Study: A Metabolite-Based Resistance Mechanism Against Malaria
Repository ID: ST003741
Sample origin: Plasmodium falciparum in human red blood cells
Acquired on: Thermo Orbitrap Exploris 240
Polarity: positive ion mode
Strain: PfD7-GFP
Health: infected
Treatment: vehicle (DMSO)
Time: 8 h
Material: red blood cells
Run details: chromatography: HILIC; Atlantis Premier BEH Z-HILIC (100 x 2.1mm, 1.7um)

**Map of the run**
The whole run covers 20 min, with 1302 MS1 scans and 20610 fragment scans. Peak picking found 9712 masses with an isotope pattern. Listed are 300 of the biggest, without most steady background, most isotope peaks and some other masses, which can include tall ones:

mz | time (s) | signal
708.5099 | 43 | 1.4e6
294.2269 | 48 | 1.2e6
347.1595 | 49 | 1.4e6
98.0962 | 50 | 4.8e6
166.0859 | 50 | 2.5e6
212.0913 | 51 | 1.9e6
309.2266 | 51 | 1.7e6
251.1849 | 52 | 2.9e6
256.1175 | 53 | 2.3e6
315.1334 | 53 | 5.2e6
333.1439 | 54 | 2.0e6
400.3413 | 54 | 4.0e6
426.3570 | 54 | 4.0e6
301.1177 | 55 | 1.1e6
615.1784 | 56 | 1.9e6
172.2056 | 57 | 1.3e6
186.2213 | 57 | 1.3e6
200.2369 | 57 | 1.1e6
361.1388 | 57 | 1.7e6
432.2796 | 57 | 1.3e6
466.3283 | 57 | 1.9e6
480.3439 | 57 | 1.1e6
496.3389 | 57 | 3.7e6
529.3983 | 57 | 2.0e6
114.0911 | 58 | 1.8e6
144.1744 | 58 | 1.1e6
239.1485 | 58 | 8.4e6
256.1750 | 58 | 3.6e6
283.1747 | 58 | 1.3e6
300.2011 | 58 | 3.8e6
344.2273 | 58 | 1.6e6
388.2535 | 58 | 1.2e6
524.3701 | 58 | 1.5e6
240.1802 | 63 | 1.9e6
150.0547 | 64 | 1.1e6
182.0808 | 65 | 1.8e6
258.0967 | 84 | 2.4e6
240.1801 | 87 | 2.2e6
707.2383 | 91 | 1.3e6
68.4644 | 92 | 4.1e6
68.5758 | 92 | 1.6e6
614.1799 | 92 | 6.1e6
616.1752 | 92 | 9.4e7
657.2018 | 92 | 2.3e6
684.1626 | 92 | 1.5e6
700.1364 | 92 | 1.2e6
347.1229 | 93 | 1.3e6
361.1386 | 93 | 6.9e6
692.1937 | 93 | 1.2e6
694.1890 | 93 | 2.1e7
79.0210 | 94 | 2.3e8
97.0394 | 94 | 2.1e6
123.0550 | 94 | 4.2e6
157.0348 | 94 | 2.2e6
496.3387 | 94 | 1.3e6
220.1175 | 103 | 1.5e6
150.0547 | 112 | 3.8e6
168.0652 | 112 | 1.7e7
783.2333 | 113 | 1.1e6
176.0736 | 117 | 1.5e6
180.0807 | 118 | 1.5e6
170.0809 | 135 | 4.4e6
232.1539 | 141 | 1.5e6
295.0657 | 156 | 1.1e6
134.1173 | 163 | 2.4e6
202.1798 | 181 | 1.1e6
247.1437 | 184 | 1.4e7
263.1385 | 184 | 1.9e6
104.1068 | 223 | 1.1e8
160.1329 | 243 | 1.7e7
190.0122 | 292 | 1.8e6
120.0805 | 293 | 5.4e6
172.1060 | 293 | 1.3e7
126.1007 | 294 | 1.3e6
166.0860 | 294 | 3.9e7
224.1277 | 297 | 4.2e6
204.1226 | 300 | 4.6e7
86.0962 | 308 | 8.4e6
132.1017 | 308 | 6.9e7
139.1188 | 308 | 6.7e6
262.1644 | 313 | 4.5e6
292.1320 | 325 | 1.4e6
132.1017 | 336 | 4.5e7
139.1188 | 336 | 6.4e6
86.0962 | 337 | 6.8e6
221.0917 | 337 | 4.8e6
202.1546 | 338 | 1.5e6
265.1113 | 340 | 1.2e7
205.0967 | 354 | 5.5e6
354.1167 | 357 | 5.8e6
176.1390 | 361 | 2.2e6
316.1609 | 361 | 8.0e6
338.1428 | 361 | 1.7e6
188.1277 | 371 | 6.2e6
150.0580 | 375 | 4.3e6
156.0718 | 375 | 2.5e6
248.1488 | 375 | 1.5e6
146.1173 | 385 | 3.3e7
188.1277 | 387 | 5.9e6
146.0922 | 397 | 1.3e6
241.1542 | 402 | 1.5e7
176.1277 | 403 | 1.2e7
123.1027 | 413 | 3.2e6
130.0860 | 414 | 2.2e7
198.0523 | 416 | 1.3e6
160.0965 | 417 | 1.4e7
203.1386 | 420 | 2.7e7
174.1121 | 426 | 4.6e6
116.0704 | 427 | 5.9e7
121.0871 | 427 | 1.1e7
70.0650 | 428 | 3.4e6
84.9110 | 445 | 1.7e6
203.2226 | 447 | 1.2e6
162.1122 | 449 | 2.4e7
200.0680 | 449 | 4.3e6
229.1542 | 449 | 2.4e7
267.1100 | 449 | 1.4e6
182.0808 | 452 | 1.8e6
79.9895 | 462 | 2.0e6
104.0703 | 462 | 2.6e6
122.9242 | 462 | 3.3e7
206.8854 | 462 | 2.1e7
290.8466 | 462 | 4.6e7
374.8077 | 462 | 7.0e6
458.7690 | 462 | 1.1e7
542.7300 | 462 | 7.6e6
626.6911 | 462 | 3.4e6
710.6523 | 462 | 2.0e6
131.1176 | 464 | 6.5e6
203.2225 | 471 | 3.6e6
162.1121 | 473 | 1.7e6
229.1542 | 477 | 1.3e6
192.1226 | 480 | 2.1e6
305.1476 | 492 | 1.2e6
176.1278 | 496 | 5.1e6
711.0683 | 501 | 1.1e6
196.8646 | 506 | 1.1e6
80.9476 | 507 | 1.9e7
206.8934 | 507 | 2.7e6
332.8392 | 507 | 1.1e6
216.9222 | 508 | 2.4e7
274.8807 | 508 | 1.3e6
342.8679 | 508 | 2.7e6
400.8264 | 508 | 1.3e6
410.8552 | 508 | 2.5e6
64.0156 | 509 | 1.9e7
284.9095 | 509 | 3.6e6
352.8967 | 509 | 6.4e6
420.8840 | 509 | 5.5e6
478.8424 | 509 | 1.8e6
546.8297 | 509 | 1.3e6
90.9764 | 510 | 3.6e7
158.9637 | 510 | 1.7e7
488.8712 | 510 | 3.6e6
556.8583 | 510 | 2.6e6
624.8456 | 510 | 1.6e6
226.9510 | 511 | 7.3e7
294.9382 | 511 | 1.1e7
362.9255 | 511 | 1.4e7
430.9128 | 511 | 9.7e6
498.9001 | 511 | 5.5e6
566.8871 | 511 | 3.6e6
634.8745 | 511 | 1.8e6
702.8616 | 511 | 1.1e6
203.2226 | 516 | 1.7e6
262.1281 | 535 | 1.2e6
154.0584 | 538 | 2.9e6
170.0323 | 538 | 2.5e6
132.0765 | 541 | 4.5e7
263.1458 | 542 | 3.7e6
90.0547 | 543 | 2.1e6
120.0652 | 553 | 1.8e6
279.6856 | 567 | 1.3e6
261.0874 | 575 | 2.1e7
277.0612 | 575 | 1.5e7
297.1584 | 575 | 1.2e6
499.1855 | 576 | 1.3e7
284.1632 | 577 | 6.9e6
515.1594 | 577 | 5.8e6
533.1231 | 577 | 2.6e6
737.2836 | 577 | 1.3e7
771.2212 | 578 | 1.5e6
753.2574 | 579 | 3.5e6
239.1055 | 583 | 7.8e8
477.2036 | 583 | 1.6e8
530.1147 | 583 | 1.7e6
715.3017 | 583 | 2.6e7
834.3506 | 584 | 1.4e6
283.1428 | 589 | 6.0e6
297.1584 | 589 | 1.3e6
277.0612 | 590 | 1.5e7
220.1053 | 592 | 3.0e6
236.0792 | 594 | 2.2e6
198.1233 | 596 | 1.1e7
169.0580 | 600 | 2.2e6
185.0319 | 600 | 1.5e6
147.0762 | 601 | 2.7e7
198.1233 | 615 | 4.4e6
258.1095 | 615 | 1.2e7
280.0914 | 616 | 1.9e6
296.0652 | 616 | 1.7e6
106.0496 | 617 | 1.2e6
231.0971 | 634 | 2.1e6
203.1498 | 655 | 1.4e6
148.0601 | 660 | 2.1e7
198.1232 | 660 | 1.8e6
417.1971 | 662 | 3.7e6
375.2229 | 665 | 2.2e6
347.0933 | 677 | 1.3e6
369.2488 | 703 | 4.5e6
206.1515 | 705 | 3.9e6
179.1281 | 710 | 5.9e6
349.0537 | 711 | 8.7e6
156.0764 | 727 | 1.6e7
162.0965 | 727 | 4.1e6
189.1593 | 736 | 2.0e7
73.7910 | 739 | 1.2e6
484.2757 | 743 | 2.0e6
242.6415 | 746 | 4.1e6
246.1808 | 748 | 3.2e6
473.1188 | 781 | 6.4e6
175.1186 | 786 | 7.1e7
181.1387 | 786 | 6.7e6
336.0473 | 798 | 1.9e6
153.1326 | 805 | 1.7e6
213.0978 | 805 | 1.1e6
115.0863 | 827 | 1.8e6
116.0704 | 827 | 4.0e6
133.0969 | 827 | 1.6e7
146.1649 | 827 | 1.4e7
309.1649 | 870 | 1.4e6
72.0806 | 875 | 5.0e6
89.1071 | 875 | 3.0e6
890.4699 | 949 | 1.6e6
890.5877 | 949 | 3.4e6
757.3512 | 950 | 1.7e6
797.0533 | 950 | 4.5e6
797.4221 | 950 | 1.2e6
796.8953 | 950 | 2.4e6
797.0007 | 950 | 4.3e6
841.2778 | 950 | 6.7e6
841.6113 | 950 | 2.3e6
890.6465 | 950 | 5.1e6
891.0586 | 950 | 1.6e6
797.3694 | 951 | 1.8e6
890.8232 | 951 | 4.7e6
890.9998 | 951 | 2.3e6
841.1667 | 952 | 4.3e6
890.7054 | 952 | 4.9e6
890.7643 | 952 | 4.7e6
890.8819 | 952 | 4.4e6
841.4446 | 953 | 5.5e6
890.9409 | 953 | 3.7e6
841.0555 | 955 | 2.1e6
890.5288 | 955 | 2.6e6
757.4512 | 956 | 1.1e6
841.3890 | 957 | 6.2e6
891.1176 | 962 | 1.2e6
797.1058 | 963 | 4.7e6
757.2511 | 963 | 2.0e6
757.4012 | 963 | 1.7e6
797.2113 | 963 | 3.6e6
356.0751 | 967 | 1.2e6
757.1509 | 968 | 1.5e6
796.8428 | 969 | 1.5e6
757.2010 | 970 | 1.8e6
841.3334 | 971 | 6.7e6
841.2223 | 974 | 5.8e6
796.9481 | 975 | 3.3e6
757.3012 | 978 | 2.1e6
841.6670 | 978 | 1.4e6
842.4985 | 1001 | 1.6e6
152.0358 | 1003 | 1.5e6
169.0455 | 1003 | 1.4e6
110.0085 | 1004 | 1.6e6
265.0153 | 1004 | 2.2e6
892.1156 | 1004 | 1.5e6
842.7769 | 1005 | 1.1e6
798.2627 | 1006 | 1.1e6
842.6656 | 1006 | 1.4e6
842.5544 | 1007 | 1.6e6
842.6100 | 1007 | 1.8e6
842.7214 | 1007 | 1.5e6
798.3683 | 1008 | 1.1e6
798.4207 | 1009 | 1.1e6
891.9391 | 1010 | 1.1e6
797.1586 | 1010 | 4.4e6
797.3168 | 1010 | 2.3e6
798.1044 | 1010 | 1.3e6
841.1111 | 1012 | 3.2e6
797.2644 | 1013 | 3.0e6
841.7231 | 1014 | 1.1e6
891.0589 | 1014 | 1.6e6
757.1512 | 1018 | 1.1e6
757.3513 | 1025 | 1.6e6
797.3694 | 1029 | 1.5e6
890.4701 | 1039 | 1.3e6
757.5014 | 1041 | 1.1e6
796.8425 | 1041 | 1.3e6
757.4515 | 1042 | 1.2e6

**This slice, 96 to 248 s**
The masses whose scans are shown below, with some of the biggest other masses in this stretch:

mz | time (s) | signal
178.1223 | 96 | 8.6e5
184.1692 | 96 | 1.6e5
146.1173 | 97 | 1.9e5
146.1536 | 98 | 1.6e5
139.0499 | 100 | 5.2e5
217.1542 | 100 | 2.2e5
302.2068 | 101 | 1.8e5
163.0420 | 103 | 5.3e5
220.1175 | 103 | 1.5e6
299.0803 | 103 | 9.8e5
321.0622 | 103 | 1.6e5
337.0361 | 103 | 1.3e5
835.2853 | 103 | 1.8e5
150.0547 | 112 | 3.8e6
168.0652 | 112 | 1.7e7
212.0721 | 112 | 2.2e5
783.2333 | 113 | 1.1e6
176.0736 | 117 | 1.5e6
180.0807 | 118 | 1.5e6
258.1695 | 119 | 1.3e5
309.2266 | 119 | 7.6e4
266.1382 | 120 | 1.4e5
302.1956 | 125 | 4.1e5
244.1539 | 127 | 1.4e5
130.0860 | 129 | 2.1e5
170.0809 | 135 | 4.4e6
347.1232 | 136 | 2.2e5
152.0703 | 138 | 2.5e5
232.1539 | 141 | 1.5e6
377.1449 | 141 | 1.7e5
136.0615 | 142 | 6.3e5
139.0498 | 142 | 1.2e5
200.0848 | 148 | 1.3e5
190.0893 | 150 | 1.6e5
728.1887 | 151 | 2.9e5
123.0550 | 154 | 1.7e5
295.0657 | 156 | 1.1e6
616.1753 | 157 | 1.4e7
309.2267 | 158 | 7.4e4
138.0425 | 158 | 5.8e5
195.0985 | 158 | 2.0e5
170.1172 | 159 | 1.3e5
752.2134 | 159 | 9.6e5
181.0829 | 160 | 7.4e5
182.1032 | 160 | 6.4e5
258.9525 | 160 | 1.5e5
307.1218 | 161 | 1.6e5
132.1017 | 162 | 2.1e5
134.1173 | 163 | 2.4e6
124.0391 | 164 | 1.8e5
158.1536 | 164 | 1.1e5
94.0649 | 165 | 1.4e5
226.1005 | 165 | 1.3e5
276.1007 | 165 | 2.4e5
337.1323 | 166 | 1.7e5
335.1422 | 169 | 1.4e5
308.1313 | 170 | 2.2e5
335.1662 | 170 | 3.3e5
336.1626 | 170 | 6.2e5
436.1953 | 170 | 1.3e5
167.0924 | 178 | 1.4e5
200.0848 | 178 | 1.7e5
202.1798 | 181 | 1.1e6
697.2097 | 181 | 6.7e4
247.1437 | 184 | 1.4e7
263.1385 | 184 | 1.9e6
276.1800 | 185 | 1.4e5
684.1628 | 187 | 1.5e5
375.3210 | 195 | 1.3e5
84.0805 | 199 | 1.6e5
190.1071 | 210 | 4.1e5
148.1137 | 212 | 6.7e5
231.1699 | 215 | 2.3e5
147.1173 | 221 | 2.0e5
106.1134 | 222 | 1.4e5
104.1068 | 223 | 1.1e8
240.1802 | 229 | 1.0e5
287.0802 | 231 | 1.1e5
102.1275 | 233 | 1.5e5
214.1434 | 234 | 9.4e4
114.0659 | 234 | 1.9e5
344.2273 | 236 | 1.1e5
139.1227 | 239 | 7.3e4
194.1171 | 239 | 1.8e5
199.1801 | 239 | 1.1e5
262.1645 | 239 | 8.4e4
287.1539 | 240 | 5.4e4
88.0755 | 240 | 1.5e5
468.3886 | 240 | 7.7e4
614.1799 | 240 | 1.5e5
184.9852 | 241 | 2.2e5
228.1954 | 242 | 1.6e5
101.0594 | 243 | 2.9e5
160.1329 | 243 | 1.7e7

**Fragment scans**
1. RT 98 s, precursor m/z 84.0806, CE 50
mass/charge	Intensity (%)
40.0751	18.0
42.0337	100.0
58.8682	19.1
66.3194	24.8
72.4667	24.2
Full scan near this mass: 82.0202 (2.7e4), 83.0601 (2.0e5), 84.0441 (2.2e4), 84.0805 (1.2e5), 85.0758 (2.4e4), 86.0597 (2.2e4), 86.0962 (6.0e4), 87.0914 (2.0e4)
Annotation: Composition C5H10N+; not identified further. A better scan would help confirm this.
Peak assignments:
  42.0337: C2H4N+ loss of C3H6

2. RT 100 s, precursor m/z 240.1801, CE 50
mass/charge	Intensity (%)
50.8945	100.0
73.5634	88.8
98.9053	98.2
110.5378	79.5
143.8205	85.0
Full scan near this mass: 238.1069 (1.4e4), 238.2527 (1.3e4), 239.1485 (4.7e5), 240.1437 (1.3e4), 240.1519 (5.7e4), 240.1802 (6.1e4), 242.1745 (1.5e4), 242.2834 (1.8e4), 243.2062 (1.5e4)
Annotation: Best ion formula, uncertain: C10H26NO5+. A better scan would help confirm this. Much of the strong signal is not assigned to this ion. The spectrum may be mixed.

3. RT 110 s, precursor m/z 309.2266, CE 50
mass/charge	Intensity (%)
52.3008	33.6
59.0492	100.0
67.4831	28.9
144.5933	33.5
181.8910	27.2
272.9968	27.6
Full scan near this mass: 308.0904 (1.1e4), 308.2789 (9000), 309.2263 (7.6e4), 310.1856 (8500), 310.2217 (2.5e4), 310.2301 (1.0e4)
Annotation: Ion C15H33O6+, likely [M+H]+ of C15H32O6; structure open. Much of the strong signal is not assigned to this ion.

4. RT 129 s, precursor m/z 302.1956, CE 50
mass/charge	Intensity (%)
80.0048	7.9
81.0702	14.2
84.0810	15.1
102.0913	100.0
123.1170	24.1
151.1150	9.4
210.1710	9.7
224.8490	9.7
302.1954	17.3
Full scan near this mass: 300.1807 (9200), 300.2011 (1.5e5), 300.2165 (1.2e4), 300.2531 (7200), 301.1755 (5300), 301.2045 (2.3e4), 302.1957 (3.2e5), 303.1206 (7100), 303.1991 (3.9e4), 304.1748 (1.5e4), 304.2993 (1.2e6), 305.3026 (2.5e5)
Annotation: Ion C15H28NO5+, likely [M+H]+ of C15H27NO5; structure open.
Chance of each structure for C15H27NO5 [M+H]+:
  CC1(C)CC(OC(=O)CCC(=O)O)CC(C)(C)N1CCO (51%)
  none of these (49%)
Peak assignments:
  302.1954: precursor
  123.1170: C9H15+ loss of C6H13NO5
  102.0913: C5H12NO+
  84.0810: C5H10N+
  81.0702: C6H9+

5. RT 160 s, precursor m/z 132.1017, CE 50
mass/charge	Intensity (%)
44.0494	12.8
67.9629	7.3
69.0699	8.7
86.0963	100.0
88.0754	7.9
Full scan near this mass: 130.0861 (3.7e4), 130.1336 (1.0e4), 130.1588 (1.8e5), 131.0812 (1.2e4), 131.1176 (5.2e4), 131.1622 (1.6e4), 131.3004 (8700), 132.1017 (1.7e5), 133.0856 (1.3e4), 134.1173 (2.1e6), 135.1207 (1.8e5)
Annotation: Ion C6H14NO2+, likely [M+H]+ of C6H13NO2; structure open. Class: Carboxylic acids and derivatives.
Chance of each structure for C6H13NO2 [M+H]+:
  Leucine, CC(C)CC(N)C(=O)O (34%)
  none of these (66%)
Peak assignments:
  88.0754: C4H10NO+ loss of C2H4O
  86.0963: C5H12N+ loss of CH2O2
  69.0699: C5H9+ loss of CH5NO2
  44.0494: C2H6N+ loss of C4H8O2

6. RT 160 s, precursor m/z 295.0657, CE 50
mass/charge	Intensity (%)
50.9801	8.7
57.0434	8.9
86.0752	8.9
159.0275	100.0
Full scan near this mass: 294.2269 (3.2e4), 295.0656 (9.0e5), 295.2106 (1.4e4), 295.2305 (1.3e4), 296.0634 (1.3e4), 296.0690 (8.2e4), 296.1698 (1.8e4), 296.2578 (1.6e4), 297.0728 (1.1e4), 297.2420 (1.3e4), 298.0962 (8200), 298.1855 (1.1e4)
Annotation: Best ion formula, uncertain: C10H8N8NaO2+. A better scan would help confirm this.
Peak assignments:
  159.0275: C5H4N4NaO+ loss of C5H4N4O

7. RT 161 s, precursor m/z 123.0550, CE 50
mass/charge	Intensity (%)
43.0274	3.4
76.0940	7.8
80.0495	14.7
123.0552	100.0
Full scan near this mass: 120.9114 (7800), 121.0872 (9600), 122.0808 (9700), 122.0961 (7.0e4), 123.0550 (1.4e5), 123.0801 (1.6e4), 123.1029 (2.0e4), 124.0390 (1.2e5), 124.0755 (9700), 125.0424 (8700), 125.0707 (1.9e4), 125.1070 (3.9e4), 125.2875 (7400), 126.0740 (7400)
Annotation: Ion C6H7N2O+, likely [M+H]+ of C6H6N2O; structure open.
Chance of each structure for C6H6N2O [M+H]+:
  Nicotinamide, NC(=O)c1cccnc1 (43%)
  Isonicotinamide, NC(=O)c1ccncc1 (10%)
  4H-pyrrolo[1,2-e][1,2,5]oxadiazine, C1=NOc2cccn2C1 (8%)
  none of these (39%)
Peak assignments:
  123.0552: precursor
  80.0495: C5H6N+ loss of HNCO

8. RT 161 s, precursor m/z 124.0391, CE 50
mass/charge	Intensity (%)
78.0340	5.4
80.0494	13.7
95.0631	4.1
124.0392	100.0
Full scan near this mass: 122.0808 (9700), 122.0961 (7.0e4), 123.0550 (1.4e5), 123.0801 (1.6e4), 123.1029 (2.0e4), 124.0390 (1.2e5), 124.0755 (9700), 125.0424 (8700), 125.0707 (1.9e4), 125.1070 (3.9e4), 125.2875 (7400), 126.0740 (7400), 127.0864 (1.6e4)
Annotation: Ion C6H6NO2+, likely [M+H]+ of C6H5NO2; structure open.
Chance of each structure for C6H5NO2 [M+H]+:
  nicotinic acid, O=C(O)c1cccnc1 (49%)
  Picolinic acid, O=C(O)c1ccccn1 (18%)
  Isonicotinic acid, O=C(O)c1ccncc1 (10%)
  none of these (23%)
Peak assignments:
  124.0392: precursor
  80.0494: C5H6N+ loss of CO2
  78.0340: C5H4N+ loss of CH2O2

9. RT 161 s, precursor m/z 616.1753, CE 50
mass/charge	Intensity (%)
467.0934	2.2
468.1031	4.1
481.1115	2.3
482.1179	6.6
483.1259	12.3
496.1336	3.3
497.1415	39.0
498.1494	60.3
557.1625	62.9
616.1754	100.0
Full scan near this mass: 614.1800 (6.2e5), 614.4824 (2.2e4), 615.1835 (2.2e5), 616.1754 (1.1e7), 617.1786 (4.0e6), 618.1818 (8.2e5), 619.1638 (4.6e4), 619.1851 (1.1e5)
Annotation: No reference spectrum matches. Formula candidates: C24H36NNaO14P+ 0.40.

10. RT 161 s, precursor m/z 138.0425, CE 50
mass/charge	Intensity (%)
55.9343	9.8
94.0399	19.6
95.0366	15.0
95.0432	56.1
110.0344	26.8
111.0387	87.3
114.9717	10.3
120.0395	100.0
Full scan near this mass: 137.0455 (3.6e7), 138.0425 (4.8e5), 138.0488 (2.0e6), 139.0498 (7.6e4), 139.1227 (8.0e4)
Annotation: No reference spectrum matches. No formula scored well. Small ions: 110.0344 C4H4N3O+, 94.0399 C4H4N3+. The spectrum may be mixed.

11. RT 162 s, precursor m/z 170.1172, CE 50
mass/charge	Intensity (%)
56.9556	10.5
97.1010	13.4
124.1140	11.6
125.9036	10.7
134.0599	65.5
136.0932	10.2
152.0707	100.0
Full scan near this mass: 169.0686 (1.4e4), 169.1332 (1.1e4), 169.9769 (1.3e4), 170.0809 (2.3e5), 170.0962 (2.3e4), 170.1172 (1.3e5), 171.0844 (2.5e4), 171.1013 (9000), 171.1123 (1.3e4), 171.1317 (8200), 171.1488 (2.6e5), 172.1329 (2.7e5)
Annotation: Best ion formula, uncertain: C9H16NO2+. Much of the strong signal is not assigned to this ion. The spectrum may be mixed.

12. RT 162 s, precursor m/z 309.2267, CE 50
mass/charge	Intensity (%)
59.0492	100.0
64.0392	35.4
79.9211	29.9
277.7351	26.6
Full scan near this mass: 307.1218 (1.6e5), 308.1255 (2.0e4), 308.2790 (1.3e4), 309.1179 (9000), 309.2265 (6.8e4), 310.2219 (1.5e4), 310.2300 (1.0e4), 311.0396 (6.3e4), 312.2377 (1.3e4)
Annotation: Best ion formula, uncertain: C15H33O6+.
Chance of each structure for C15H32O6 [M+H]+:
  PPG (5), CC(O)COC(C)COC(C)COC(C)COC(C)CO (42%)
  none of these (58%)
Peak assignments:
  59.0492: C3H7O+

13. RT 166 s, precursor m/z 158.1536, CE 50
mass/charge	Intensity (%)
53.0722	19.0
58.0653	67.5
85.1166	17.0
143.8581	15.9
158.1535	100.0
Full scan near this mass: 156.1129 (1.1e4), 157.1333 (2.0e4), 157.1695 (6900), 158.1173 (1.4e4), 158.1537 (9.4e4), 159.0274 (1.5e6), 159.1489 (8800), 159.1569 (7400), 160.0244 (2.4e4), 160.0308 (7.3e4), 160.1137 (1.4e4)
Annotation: Composition C9H20NO+; not identified further.
Chance of each structure for C9H19NO [M+H]+:
  2,2,6,6-Tetramethyl-4-piperidinol, CC1(C)CC(O)CC(C)(C)N1 (28%)
  none of these (72%)
Peak assignments:
  158.1535: precursor
  58.0653: C3H8N+ loss of C6H12O

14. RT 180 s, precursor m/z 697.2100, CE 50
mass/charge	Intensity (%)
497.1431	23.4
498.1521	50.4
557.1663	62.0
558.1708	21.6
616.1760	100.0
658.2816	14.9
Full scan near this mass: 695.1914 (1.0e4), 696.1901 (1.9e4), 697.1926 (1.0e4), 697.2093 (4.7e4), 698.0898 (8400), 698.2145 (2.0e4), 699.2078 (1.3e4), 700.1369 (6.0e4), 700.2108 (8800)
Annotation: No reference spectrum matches. Formula candidates: C33H38NaO15+ 0.15.

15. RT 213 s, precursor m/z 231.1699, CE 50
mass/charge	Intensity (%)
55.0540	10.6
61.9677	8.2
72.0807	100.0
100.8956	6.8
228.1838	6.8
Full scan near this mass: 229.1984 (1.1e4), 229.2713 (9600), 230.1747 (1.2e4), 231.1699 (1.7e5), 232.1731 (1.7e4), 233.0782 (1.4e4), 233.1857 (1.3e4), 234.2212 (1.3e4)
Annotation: Ion C11H23N2O3+, likely [M+H]+ of C11H22N2O3; structure open. Class: Carboxylic acids and derivatives.
Chance of each structure for C11H22N2O3 [M+H]+:
  ValylIsoleucine, CCC(C)C(NC(=O)C(N)C(C)C)C(=O)O (29%)
  Valylleucine, CC(C)CC(NC(=O)C(N)C(C)C)C(=O)O (12%)
  none of these (59%)
Peak assignments:
  72.0807: C4H10N+ loss of C7H13NO3
  55.0540: C4H7+ loss of C7H16N2O3

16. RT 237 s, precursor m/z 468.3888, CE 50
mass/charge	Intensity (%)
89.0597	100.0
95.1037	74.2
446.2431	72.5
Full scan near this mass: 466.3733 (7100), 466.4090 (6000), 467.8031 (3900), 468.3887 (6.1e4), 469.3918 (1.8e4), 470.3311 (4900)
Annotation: Composition C24H54NO7+; not identified further. A better scan would help confirm this.

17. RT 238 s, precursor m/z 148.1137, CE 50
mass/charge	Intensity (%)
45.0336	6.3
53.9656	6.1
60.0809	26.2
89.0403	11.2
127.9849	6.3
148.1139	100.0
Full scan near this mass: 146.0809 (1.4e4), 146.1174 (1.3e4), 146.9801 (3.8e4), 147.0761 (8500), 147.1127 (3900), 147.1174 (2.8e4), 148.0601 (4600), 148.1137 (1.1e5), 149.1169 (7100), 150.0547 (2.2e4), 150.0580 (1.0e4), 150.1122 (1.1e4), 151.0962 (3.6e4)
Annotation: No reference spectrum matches. No formula scored well. Neutral losses: C3H9N to 89.0403. Small ions: 60.0809 C3H10N+.

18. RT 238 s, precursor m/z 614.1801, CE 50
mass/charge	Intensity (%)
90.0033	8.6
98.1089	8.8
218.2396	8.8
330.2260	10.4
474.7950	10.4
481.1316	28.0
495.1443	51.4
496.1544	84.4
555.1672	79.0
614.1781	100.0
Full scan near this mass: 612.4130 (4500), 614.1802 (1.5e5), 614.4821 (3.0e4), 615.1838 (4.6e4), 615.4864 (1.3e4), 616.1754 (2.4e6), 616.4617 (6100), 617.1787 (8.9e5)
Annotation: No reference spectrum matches. Formula candidates: C37H28NO8+ 0.27.

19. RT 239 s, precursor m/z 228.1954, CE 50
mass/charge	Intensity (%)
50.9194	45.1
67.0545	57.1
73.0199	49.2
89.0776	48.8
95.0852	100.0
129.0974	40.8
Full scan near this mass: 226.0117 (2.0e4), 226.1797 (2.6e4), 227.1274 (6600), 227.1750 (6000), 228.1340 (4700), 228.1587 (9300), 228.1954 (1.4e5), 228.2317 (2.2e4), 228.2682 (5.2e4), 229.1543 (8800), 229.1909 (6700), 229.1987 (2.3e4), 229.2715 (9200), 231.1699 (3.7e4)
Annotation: Best ion formula, uncertain: C13H26NO2+.

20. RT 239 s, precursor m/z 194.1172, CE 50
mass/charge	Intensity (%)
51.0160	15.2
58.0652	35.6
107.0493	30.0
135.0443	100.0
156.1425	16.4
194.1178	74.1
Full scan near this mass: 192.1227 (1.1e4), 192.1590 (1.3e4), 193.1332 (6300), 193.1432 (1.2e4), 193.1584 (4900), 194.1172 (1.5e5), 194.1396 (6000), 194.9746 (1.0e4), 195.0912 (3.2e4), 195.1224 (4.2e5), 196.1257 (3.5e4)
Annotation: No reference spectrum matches. No formula scored well. Neutral losses: C3H9N to 135.0443. Small ions: 107.0493 C7H7O+, 58.0652 C3H8N+.

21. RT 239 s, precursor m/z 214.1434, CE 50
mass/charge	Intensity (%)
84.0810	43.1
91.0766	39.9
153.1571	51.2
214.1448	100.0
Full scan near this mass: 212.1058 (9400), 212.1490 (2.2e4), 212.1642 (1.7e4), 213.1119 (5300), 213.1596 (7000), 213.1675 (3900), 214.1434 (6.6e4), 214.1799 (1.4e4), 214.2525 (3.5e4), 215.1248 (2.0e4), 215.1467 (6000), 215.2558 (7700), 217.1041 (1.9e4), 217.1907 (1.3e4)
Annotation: Best ion formula, uncertain: C11H20NO3+. A better scan would help confirm this.

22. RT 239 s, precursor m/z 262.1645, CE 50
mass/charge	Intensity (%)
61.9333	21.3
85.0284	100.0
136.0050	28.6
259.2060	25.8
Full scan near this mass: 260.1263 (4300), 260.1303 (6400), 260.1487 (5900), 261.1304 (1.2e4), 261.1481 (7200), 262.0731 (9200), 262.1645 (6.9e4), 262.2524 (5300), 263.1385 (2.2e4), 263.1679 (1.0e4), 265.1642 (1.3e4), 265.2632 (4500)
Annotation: Best ion formula, uncertain: C12H24NO5+. A better scan would help confirm this.
Peak assignments:
  85.0284: C4H5O2+ loss of C8H19NO3

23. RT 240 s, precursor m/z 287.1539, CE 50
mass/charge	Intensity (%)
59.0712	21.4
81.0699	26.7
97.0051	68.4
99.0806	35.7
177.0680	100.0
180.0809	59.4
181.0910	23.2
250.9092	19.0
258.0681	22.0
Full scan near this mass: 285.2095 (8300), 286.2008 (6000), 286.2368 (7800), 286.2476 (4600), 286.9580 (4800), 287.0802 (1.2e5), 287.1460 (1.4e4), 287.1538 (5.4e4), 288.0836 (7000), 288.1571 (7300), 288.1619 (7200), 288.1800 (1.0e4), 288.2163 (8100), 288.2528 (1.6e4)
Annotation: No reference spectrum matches. No formula scored well. Small ions: 99.0806 C6H11O+, 81.0699 C6H9+. The spectrum may be mixed.

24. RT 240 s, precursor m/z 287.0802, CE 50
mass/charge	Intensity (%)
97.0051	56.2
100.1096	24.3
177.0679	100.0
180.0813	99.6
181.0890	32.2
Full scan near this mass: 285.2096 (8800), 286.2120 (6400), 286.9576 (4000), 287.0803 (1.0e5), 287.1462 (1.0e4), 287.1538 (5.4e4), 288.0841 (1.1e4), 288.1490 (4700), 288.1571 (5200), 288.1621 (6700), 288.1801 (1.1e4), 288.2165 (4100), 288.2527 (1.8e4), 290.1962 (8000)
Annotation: Tentatively CCC1(COP(C)(=O)OC)COP(C)(=O)OC1 (C9H20O6P2, [M+H]+). A better scan would help confirm this.
Chance of each structure for C9H20O6P2 [M+H]+:
  CCC1(COP(C)(=O)OC)COP(C)(=O)OC1 (66%)
  none of these (34%)
Peak assignments:
  177.0679: C7H14O3P+ loss of C2H7O3P
  97.0051: CH6O3P+ loss of C8H15O3P

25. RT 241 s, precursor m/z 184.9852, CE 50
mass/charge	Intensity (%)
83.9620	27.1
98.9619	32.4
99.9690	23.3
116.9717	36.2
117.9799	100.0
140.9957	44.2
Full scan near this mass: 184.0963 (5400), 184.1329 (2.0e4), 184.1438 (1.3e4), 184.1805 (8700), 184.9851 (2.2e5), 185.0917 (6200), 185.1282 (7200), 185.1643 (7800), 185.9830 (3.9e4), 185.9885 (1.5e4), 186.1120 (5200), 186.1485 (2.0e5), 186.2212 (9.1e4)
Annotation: Likely inorganic or metal-containing ion.

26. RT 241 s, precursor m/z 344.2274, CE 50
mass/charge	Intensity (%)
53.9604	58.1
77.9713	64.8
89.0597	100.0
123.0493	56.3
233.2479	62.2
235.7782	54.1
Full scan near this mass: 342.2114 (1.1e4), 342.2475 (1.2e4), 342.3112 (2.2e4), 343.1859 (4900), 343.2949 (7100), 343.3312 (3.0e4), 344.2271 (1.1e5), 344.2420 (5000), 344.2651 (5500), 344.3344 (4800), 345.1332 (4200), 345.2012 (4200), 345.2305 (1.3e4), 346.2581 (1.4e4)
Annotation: Tentatively heptaethylene glycol, OCCOCCOCCOCCOCCOCCOCCO (C14H30O8, [M+NH4]+). Much of the strong signal is not assigned to this ion.

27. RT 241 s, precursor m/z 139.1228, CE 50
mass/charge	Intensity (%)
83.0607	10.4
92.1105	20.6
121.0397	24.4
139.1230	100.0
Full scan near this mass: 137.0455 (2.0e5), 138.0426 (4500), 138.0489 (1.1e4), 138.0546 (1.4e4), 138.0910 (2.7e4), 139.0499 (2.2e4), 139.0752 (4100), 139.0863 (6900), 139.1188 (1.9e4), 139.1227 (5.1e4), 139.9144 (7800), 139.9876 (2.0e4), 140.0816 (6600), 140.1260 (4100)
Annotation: Composition C8H15N2+; not identified further. The spectrum may be mixed.

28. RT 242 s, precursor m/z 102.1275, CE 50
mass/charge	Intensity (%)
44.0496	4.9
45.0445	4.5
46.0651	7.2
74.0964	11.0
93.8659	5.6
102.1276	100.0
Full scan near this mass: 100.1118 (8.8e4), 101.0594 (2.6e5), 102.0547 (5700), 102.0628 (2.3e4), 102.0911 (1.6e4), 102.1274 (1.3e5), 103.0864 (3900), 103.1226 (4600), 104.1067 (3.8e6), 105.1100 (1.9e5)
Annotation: Tentatively Triethylamine, CCN(CC)CC (C6H15N, [M+H]+). Class: Organonitrogen compounds.
Chance of each structure for C6H15N [M+H]+:
  Triethylamine, CCN(CC)CC (51%)
  hexylamine, CCCCCCN (7%)
  none of these (42%)
Peak assignments:
  102.1276: precursor
  74.0964: C4H12N+ loss of C2H4
  46.0651: C2H8N+ loss of C4H8
  44.0496: C2H6N+ loss of C4H10

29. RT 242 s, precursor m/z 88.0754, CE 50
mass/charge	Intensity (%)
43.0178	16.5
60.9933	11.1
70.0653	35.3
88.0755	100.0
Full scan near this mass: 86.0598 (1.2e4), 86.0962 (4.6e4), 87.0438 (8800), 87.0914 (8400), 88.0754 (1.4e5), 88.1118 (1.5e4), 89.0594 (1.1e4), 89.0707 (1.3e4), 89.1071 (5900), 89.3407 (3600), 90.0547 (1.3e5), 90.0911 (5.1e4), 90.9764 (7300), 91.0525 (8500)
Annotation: Ion C4H10NO+, likely [M+H]+ of C4H9NO; structure open.
Chance of each structure for C4H9NO [M+H]+:
  3-aminobut-3-en-2-ol, C=C(N)C(C)O (11%)
  2-(1-Aziridinyl)ethanol, OCCN1CC1 (7%)
  (1-methylaziridin-2-yl)methanol, CN1CC1CO (4%)
  none of these (78%)
Peak assignments:
  88.0755: precursor
  70.0653: C4H8N+ loss of H2O
  43.0178: C2H3O+ loss of C2H7N

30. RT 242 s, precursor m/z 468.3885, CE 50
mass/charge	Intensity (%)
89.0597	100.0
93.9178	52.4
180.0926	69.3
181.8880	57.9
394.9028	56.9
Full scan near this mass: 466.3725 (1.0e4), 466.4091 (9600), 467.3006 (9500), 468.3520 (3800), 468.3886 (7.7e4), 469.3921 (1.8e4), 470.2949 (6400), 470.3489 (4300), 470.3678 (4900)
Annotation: Best ion formula, uncertain: C24H54NO7+. A better scan would help confirm this.

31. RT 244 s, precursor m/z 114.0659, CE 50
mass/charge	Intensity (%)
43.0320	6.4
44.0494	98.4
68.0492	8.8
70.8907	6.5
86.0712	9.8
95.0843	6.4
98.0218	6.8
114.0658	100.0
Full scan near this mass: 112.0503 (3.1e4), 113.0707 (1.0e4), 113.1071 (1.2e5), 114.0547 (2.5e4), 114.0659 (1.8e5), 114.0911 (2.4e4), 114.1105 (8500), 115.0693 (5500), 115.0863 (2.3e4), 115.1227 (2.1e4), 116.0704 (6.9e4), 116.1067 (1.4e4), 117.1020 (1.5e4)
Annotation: Likely Creatinine, CN1CC(=O)NC1=N (C4H7N3O, [M+H]+).
Chance of each structure for C4H7N3O [M+H]+:
  Creatinine, CN1CC(=O)NC1=N (84%)
  none of these (16%)
Peak assignments:
  114.0658: precursor
  86.0712: C3H8N3+ loss of CO
  44.0494: C2H6N+ loss of C2H2N2O

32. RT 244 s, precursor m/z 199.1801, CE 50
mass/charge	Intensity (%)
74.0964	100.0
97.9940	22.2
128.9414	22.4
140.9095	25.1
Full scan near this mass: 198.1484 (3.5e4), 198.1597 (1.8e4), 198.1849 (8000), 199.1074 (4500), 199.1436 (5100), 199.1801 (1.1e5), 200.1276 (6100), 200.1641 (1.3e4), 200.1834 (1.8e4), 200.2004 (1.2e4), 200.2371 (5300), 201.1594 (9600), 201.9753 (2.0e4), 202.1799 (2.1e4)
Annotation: Best ion formula, uncertain: C11H23N2O+.
Chance of each structure for C11H22N2O [M+H]+:
  1-butyl-3-cyclohexylurea, CCCCNC(=O)NC1CCCCC1 (15%)
  none of these (85%)
Peak assignments:
  74.0964: C4H12N+ loss of C7H11NO

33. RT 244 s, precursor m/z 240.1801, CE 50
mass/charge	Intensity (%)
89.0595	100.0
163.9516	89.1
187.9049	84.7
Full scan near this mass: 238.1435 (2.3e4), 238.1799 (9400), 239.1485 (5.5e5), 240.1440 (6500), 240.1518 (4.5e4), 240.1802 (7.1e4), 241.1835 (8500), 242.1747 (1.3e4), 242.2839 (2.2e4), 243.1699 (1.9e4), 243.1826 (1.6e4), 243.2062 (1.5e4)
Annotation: Best ion formula, uncertain: C10H26NO5+.

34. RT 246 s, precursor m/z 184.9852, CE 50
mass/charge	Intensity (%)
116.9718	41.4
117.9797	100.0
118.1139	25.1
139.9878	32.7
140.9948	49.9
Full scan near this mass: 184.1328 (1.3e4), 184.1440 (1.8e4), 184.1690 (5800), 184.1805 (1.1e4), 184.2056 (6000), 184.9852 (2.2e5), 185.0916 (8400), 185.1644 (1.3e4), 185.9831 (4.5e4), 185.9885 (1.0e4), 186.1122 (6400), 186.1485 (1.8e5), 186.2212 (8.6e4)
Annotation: Likely inorganic or metal-containing ion.

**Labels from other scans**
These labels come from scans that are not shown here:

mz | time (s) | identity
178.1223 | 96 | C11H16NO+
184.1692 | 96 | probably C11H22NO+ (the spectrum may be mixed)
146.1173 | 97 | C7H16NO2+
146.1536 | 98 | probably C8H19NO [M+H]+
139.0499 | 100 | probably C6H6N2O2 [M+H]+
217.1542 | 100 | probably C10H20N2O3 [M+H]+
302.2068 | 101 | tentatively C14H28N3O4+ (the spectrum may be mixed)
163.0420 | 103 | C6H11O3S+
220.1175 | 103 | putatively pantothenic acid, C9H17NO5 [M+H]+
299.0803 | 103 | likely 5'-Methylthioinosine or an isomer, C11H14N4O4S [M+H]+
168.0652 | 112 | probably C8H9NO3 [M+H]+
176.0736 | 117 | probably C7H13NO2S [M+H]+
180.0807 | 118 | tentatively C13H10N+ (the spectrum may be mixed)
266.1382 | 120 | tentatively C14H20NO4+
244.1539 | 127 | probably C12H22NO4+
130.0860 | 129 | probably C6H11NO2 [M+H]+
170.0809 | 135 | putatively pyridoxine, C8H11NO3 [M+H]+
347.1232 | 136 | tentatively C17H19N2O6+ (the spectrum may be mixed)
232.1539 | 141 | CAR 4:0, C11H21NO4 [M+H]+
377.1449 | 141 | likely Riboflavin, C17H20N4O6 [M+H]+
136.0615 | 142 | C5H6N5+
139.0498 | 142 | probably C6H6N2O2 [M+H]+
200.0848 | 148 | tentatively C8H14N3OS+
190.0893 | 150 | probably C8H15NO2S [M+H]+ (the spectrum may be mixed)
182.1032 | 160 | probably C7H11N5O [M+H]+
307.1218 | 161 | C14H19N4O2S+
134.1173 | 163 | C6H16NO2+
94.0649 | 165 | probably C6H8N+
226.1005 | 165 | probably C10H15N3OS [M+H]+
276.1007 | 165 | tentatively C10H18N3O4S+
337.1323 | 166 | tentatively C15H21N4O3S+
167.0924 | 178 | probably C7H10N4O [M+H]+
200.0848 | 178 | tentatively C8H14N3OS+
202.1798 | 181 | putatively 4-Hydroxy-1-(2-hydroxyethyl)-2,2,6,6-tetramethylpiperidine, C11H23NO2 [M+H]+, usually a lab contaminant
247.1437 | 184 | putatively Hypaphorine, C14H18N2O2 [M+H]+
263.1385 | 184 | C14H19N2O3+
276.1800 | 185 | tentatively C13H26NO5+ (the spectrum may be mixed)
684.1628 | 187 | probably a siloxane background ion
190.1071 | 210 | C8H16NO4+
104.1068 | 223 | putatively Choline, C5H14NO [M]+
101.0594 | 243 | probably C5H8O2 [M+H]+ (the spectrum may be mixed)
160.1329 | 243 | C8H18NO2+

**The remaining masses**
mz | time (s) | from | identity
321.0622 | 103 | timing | probably [M+Na]+ of the molecule that gives 299.0803 (likely 5'-Methylthioinosine or an isomer)
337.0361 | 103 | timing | probably [M+K]+ of the molecule that gives 299.0803 (likely 5'-Methylthioinosine or an isomer)
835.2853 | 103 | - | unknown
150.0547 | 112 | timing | probably [M+H-H2O]+ of the molecule that gives 168.0652 (C8H9NO3)
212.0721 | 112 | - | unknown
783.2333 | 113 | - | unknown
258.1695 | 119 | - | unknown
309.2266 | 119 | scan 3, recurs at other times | probably C15H32O6 [M+H]+ (the spectrum may be mixed) (perhaps background, or a peak's tail)
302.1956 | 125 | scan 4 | probably C15H27NO5 [M+H]+
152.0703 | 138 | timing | probably [M+H-H2O]+ of the molecule that gives 170.0809 (putatively pyridoxine)
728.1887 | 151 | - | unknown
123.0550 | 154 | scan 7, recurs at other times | probably C6H6N2O [M+H]+ (perhaps background, or a peak's tail)
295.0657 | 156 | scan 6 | tentatively C10H8N8NaO2+
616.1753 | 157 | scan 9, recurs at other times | unknown (perhaps background, or a peak's tail)
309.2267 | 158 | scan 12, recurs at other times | tentatively C15H33O6+ (perhaps background, or a peak's tail)
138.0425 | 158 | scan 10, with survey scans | probably an isotope peak of 137.0455
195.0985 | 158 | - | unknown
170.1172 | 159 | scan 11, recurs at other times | tentatively C9H16NO2+ (the spectrum may be mixed) (perhaps background, or a peak's tail)
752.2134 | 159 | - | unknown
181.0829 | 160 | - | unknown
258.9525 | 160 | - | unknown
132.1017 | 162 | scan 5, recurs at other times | probably C6H13NO2 [M+H]+ (perhaps background, or a peak's tail)
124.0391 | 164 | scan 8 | probably C6H5NO2 [M+H]+
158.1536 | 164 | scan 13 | C9H20NO+
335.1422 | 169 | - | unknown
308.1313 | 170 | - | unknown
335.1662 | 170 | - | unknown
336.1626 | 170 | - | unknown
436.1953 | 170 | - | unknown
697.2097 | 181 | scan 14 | unknown
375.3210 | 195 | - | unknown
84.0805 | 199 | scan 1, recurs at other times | probably C5H10N+ (perhaps background, or a peak's tail)
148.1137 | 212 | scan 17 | unknown
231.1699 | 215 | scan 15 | probably C11H22N2O3 [M+H]+
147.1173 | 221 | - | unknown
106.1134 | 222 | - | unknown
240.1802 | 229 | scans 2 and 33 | tentatively C10H26NO5+ (the spectrum may be mixed)
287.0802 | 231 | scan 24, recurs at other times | tentatively CCC1(COP(C)(=O)OC)COP(C)(=O)OC1, C9H20O6P2 [M+H]+, usually a lab contaminant (perhaps background, or a peak's tail)
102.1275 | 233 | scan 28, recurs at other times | tentatively Triethylamine, C6H15N [M+H]+, usually a lab contaminant (perhaps background, or a peak's tail)
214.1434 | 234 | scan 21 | tentatively C11H20NO3+
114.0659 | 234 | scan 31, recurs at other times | likely Creatinine, C4H7N3O [M+H]+ (perhaps background, or a peak's tail)
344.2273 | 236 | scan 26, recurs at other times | tentatively heptaethylene glycol, C14H30O8 [M+NH4]+ (the spectrum may be mixed), usually a lab contaminant (perhaps background, or a peak's tail)
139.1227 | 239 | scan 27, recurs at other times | probably C8H15N2+ (the spectrum may be mixed) (perhaps background, or a peak's tail)
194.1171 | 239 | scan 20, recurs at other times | unknown (perhaps background, or a peak's tail)
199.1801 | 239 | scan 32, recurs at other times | tentatively C11H23N2O+ (perhaps background, or a peak's tail)
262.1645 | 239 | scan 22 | tentatively C12H24NO5+
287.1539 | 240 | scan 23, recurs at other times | unknown (perhaps background, or a peak's tail)
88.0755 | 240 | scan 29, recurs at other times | probably C4H9NO [M+H]+ (perhaps background, or a peak's tail)
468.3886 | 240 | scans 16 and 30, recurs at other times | probably C24H54NO7+ (perhaps background, or a peak's tail)
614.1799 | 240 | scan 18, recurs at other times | unknown (perhaps background, or a peak's tail)
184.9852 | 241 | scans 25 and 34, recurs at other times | probably an inorganic or metal-containing ion (perhaps background, or a peak's tail)
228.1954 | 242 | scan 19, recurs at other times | tentatively C13H26NO2+ (perhaps background, or a peak's tail)

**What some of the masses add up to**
- At 103 s, 3 masses probably come from one molecule, likely 5'-Methylthioinosine or an isomer (C11H14N4O4S): 299.0803 [M+H]+, 321.0622 [M+Na]+ and 337.0361 [M+K]+.
- At 112 s, 2 masses probably come from one molecule, C8H9NO3: 168.0652 [M+H]+ and 150.0547 [M+H-H2O]+.
- At 135 s, 2 masses probably come from one molecule, putatively pyridoxine (C8H11NO3): 170.0809 [M+H]+ and 152.0703 [M+H-H2O]+.